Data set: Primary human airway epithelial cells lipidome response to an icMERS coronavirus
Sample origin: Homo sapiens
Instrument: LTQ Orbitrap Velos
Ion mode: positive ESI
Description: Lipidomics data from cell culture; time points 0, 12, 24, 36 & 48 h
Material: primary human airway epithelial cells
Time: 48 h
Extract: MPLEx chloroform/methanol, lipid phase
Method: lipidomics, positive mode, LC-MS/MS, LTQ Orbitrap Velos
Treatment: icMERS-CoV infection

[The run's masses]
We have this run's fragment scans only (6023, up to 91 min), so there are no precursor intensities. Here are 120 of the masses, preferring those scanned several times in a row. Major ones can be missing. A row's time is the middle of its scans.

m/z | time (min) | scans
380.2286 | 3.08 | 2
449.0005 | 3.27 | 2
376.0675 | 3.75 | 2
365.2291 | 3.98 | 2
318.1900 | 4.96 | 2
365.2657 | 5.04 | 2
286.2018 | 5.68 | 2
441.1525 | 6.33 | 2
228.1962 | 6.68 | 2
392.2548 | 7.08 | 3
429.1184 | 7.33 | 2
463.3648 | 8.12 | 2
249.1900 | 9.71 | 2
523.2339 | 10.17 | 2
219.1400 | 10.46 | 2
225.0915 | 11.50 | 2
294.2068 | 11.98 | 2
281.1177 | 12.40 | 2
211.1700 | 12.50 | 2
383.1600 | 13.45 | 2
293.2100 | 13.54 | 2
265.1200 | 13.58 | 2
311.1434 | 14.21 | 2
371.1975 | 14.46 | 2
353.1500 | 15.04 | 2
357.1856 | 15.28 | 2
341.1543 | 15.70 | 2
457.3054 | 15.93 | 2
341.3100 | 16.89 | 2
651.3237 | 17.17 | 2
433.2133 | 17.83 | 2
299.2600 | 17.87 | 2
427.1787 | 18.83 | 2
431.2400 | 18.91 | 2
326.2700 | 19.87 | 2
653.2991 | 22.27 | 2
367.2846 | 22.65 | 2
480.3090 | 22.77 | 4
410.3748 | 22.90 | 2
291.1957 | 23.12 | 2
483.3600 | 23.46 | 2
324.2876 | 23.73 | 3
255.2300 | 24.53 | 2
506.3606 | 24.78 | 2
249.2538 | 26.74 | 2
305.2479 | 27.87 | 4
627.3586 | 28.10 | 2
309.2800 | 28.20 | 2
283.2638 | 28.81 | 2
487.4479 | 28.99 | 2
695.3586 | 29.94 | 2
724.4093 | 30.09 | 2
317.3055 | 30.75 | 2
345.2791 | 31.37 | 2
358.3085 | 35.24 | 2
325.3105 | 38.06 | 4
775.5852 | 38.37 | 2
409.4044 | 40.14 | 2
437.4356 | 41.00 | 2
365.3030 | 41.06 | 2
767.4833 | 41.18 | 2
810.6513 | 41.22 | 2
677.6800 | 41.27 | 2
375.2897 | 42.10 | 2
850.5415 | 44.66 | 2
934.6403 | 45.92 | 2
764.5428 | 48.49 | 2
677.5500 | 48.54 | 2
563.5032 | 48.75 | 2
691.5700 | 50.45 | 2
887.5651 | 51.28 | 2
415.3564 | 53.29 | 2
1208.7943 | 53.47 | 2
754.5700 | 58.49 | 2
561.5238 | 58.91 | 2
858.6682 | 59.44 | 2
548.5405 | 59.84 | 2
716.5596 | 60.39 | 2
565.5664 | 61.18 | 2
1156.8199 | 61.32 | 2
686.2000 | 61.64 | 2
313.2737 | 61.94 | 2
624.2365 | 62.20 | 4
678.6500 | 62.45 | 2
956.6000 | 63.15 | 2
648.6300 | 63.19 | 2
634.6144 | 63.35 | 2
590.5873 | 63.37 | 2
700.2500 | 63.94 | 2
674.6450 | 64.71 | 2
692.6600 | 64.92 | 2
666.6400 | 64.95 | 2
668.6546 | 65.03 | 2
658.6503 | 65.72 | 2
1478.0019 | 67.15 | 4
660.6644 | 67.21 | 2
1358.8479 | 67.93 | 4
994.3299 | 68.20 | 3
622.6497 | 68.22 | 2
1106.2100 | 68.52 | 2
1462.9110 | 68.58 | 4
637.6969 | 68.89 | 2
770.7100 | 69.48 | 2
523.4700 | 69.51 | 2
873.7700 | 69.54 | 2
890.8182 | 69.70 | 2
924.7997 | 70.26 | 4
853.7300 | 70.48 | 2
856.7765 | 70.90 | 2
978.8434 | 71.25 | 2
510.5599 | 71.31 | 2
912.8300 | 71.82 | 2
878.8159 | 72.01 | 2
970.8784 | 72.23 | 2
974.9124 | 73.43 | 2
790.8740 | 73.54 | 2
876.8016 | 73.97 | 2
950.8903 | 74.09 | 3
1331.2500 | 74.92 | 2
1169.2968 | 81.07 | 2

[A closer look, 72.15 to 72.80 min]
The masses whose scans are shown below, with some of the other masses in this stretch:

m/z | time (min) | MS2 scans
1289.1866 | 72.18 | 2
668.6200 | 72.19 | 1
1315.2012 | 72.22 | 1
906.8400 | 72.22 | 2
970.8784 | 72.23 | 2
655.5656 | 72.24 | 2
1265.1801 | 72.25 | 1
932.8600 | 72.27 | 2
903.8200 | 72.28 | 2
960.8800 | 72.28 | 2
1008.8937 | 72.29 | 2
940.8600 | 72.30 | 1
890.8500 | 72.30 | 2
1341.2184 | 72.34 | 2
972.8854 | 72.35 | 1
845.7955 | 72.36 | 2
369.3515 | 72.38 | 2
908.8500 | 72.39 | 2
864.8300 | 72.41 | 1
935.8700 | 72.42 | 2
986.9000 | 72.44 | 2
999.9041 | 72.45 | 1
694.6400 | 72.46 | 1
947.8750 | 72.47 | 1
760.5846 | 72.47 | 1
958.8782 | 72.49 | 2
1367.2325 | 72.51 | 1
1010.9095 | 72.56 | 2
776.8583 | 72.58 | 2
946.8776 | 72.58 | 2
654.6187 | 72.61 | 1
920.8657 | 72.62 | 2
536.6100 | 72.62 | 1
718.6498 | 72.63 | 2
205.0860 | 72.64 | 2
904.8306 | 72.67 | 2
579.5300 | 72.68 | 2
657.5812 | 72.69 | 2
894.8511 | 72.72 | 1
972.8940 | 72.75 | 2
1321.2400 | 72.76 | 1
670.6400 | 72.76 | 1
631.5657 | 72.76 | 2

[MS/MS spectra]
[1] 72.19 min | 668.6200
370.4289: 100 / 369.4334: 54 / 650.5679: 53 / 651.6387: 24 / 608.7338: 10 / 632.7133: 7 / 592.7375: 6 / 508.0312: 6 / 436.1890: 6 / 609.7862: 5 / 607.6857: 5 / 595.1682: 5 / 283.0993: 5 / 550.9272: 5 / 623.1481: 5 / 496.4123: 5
Best ion formula, uncertain: C41H82NO5+.

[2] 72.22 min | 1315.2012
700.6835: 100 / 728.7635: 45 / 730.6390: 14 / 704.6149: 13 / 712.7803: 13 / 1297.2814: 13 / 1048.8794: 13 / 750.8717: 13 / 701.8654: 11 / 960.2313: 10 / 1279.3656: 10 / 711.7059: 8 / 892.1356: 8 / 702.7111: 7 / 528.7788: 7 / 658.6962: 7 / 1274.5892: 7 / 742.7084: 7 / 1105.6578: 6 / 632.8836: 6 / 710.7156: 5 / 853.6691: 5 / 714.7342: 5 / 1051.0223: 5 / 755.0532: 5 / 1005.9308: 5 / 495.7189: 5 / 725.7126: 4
Best ion formula, uncertain: C90H156NO4+. Another ion of the same compound would help confirm this. Some main peaks are unassigned, so the spectrum may be mixed.

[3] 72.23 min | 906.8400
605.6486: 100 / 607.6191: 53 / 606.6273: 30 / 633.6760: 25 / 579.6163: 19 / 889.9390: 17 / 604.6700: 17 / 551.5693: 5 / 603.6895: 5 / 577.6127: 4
Best ion formula, uncertain: C57H110NO6+. The selected precursor is its M+2 isotope peak.

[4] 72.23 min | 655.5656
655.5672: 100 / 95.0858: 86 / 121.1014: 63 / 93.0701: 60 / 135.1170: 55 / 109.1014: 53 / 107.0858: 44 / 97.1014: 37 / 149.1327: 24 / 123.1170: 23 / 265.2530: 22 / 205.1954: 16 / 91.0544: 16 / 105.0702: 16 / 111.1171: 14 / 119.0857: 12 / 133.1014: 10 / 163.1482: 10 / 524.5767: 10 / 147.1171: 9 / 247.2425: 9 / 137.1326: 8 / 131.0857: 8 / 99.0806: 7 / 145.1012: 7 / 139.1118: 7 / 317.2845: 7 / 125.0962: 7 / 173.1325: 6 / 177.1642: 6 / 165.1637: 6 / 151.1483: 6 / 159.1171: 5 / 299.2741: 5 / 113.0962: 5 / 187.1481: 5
Ion C43H75O4+, likely [M+H-H2O]+ of C43H76O5; structure open.
Fragment ions: 655.5672: C43H75O4+ (precursor); 317.2845: C22H37O+; 299.2741: C22H35+; 265.2530: C18H33O+; 247.2425: C18H31+; 205.1954: C15H25+; 187.1481: C14H19+; 177.1642: C13H21+; 173.1325: C13H17+; 165.1637: C12H21+; 163.1482: C12H19+; 159.1171: C12H15+; 151.1483: C11H19+; 149.1327: C11H17+; 147.1171: C11H15+; 145.1012: C11H13+; 139.1118: C9H15O+; 137.1326: C10H17+; 135.1170: C10H15+; 133.1014: C10H13+; 131.0857: C10H11+; 125.0962: C8H13O+; 123.1170: C9H15+; 121.1014: C9H13+; 119.0857: C9H11+; 113.0962: C7H13O+; 111.1171: C8H15+; 109.1014: C8H13+; 107.0858: C8H11+; 105.0702: C8H9+; 99.0806: C6H11O+; 97.1014: C7H13+; 95.0858: C7H11+; 93.0701: C7H9+; 91.0544: C7H7+

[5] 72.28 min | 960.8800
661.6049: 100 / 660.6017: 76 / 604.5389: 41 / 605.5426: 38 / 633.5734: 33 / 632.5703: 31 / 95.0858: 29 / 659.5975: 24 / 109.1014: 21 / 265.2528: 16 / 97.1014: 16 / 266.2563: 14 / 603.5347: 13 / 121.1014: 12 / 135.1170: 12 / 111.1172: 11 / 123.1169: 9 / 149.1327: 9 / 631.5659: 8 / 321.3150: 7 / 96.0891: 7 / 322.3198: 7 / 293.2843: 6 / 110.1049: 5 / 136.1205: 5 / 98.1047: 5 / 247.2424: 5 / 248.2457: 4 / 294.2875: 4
Small ions: 149.1327 C11H17+, 135.1170 C10H15+, 123.1169 C9H15+, 121.1014 C9H13+, 111.1172 C8H15+, 109.1014 C8H13+, 97.1014 C7H13+, 95.0858 C7H11+. No formula scored well. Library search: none.

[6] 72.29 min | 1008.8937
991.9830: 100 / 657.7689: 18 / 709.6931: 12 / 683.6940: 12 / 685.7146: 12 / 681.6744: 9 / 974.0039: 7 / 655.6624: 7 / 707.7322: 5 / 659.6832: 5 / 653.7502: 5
Best ion formula, uncertain: C65H118NO6+. Some main peaks are unassigned, so the spectrum may be mixed.

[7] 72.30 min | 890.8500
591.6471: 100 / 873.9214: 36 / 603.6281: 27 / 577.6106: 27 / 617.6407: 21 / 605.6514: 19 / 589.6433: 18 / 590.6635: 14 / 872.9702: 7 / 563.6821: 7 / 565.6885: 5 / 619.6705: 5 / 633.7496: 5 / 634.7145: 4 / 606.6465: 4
Best ion formula, uncertain: C57H112NO5+.
Fragment ions: 591.6471: C41H83O+; 590.6635: C41H84N+

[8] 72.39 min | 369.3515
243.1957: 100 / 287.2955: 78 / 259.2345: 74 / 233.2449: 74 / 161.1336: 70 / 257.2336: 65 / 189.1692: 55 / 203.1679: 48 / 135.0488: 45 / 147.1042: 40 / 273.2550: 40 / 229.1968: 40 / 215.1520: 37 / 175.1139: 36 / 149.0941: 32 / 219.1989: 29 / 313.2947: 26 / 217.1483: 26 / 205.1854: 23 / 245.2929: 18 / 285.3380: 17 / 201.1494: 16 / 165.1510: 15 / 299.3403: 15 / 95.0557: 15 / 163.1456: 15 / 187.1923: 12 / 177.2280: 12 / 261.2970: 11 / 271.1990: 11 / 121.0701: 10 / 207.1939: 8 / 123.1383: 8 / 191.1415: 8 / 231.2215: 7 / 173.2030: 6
Ion formula C27H45+; adduct and structure open. A better scan would help confirm this. Some main peaks are unassigned, so the spectrum may be mixed.

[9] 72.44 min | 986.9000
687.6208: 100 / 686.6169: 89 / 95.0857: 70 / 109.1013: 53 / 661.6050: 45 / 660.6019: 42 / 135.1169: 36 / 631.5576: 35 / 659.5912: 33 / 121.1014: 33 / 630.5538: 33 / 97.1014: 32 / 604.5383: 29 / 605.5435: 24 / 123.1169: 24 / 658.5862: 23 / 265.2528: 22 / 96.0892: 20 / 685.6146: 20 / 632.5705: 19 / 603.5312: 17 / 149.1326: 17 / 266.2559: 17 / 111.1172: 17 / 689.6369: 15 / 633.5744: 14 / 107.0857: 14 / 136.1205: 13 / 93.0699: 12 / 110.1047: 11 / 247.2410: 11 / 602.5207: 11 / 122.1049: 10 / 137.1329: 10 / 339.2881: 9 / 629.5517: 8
Best ion formula, uncertain: C63H118NO6+. The selected precursor is its M+2 isotope peak.

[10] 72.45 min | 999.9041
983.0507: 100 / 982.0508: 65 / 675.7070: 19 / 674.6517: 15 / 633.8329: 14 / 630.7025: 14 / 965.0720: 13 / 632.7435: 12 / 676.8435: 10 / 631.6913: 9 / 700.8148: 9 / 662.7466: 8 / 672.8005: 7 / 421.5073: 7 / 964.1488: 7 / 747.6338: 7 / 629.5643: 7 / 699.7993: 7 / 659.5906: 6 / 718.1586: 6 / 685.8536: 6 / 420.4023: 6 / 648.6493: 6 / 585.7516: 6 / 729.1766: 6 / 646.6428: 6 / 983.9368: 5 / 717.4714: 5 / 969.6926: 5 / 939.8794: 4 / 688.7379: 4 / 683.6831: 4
Best ion formula, uncertain: C63H119N2O6+. Another ion of the same compound would help confirm this.

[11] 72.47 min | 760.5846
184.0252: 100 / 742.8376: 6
Tentatively the lipid PC 34:1 (C42H82NO8P, [M+H]+). A better scan would help confirm this.
Fragment ions: 184.0252: C7H6NO5+

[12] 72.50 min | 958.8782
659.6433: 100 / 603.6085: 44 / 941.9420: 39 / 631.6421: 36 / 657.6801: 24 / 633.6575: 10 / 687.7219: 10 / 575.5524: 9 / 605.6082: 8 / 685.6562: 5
Best ion formula, uncertain: C61H116NO6+.

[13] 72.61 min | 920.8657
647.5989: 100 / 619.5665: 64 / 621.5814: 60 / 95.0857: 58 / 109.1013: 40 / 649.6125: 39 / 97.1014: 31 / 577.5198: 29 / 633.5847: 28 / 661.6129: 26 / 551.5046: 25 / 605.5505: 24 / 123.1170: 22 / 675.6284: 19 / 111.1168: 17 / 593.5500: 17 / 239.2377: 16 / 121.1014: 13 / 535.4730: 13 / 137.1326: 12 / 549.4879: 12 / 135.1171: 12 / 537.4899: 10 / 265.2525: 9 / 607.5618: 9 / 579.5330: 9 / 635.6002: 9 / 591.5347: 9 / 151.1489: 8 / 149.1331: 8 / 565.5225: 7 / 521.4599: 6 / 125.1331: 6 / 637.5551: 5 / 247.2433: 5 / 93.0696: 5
triacylglycerol; TG 55:1; C58H110O6; [M+NH4]+.
Fragment ions: 675.6284: C44H83O4+; 661.6129: C43H81O4+; 649.6125: C42H81O4+; 647.5989: C42H79O4+; 635.6002: C41H79O4+; 633.5847: C41H77O4+; 621.5814: C40H77O4+; 619.5665: C40H75O4+; 605.5505: C39H73O4+; 593.5500: C38H73O4+; 591.5347: C38H71O4+; 579.5330: C37H71O4+; 577.5198: C37H69O4+; 565.5225: C36H69O4+; 551.5046: C35H67O4+; 549.4879: C35H65O4+; 537.4899: C34H65O4+; 535.4730: C34H63O4+; 521.4599: C33H61O4+; 265.2525: C18H33O+; 247.2433: C18H31+; 239.2377: C16H31O+; 151.1489: C11H19+; 149.1331: C11H17+; 137.1326: C10H17+; 135.1171: C10H15+; 125.1331: C9H17+; 123.1170: C9H15+; 121.1014: C9H13+; 111.1168: C8H15+; 109.1013: C8H13+; 97.1014: C7H13+; 95.0857: C7H11+; 93.0696: C7H9+

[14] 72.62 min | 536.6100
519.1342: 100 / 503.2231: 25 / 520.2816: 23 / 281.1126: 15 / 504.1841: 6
Likely siloxane background ion. A better scan would help confirm this.

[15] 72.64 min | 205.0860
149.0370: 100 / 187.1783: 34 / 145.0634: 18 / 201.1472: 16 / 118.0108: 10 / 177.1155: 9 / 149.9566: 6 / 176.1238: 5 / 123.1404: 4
Best ion formula, uncertain: C12H13O3+. A better scan would help confirm this. Some main peaks are unassigned, so the spectrum may be mixed.

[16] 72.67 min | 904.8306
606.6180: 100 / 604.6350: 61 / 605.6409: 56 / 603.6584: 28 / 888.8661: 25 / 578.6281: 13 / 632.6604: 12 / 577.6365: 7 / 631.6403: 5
Best ion formula, uncertain: C57H110NO6+.

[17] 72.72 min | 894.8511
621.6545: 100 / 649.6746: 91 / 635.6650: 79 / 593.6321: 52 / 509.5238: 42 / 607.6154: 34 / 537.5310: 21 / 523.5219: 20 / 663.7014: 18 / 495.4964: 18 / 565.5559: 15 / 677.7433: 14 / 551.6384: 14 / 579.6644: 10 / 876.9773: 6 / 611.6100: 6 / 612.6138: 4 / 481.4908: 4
Best ion formula, uncertain: C56H112NO6+.

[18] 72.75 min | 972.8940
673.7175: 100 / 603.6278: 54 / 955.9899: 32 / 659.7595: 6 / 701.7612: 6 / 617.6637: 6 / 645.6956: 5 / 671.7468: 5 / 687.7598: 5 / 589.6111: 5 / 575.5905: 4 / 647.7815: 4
Best ion formula, uncertain: C62H118NO6+.

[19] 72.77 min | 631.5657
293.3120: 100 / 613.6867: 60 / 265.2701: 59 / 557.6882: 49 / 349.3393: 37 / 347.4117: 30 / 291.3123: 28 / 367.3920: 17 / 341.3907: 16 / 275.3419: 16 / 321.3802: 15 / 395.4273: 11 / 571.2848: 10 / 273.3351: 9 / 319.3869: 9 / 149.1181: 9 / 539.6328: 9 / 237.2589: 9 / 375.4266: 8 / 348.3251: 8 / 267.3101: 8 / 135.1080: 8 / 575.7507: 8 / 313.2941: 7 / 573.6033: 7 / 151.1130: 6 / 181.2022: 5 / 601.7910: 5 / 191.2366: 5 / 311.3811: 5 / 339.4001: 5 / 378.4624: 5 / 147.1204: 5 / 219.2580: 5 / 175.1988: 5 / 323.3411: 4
Ion formula C41H75O4+; adduct and structure open. A better scan would help confirm this.

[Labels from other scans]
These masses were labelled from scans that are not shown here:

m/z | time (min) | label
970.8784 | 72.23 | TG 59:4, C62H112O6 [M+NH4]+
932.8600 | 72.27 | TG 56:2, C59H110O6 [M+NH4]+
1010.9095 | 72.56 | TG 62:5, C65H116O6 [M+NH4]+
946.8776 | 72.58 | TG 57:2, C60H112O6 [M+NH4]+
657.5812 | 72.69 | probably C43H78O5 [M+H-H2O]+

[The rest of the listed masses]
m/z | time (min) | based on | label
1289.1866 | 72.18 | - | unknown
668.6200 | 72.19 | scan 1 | tentatively C41H82NO5+
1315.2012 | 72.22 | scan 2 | tentatively C90H156NO4+ (the spectrum may be mixed)
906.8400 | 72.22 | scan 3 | perhaps an isotope peak of C57H110NO6+
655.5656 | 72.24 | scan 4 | probably C43H76O5 [M+H-H2O]+
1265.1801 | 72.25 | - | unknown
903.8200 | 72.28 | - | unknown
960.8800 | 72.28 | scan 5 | unknown
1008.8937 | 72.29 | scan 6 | tentatively C65H118NO6+ (the spectrum may be mixed)
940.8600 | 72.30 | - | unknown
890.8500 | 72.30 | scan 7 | tentatively C57H112NO5+
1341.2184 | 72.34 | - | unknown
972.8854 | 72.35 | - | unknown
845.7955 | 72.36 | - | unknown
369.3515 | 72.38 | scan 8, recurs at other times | probably C27H45+ (the spectrum may be mixed) (perhaps background, or a peak's tail)
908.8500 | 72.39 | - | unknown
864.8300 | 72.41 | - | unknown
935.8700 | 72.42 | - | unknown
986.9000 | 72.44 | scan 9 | perhaps an isotope peak of C63H118NO6+
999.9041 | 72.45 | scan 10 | tentatively C63H119N2O6+
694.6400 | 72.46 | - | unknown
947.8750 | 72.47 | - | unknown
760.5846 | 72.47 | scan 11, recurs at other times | tentatively PC 34:1, C42H82NO8P [M+H]+ (perhaps background, or a peak's tail)
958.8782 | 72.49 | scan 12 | tentatively C61H116NO6+
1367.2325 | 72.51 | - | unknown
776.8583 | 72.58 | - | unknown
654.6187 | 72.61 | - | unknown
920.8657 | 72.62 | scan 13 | TG 55:1, C58H110O6 [M+NH4]+
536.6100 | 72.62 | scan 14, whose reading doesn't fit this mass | unknown
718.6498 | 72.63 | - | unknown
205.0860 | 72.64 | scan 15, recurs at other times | tentatively C12H13O3+ (the spectrum may be mixed) (perhaps background, or a peak's tail)
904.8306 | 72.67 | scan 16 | tentatively C57H110NO6+
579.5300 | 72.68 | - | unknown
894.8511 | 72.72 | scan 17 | tentatively C56H112NO6+
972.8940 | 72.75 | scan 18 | tentatively C62H118NO6+
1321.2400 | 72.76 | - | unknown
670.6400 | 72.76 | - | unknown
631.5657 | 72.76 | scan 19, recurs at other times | probably C41H75O4+ (perhaps background, or a peak's tail)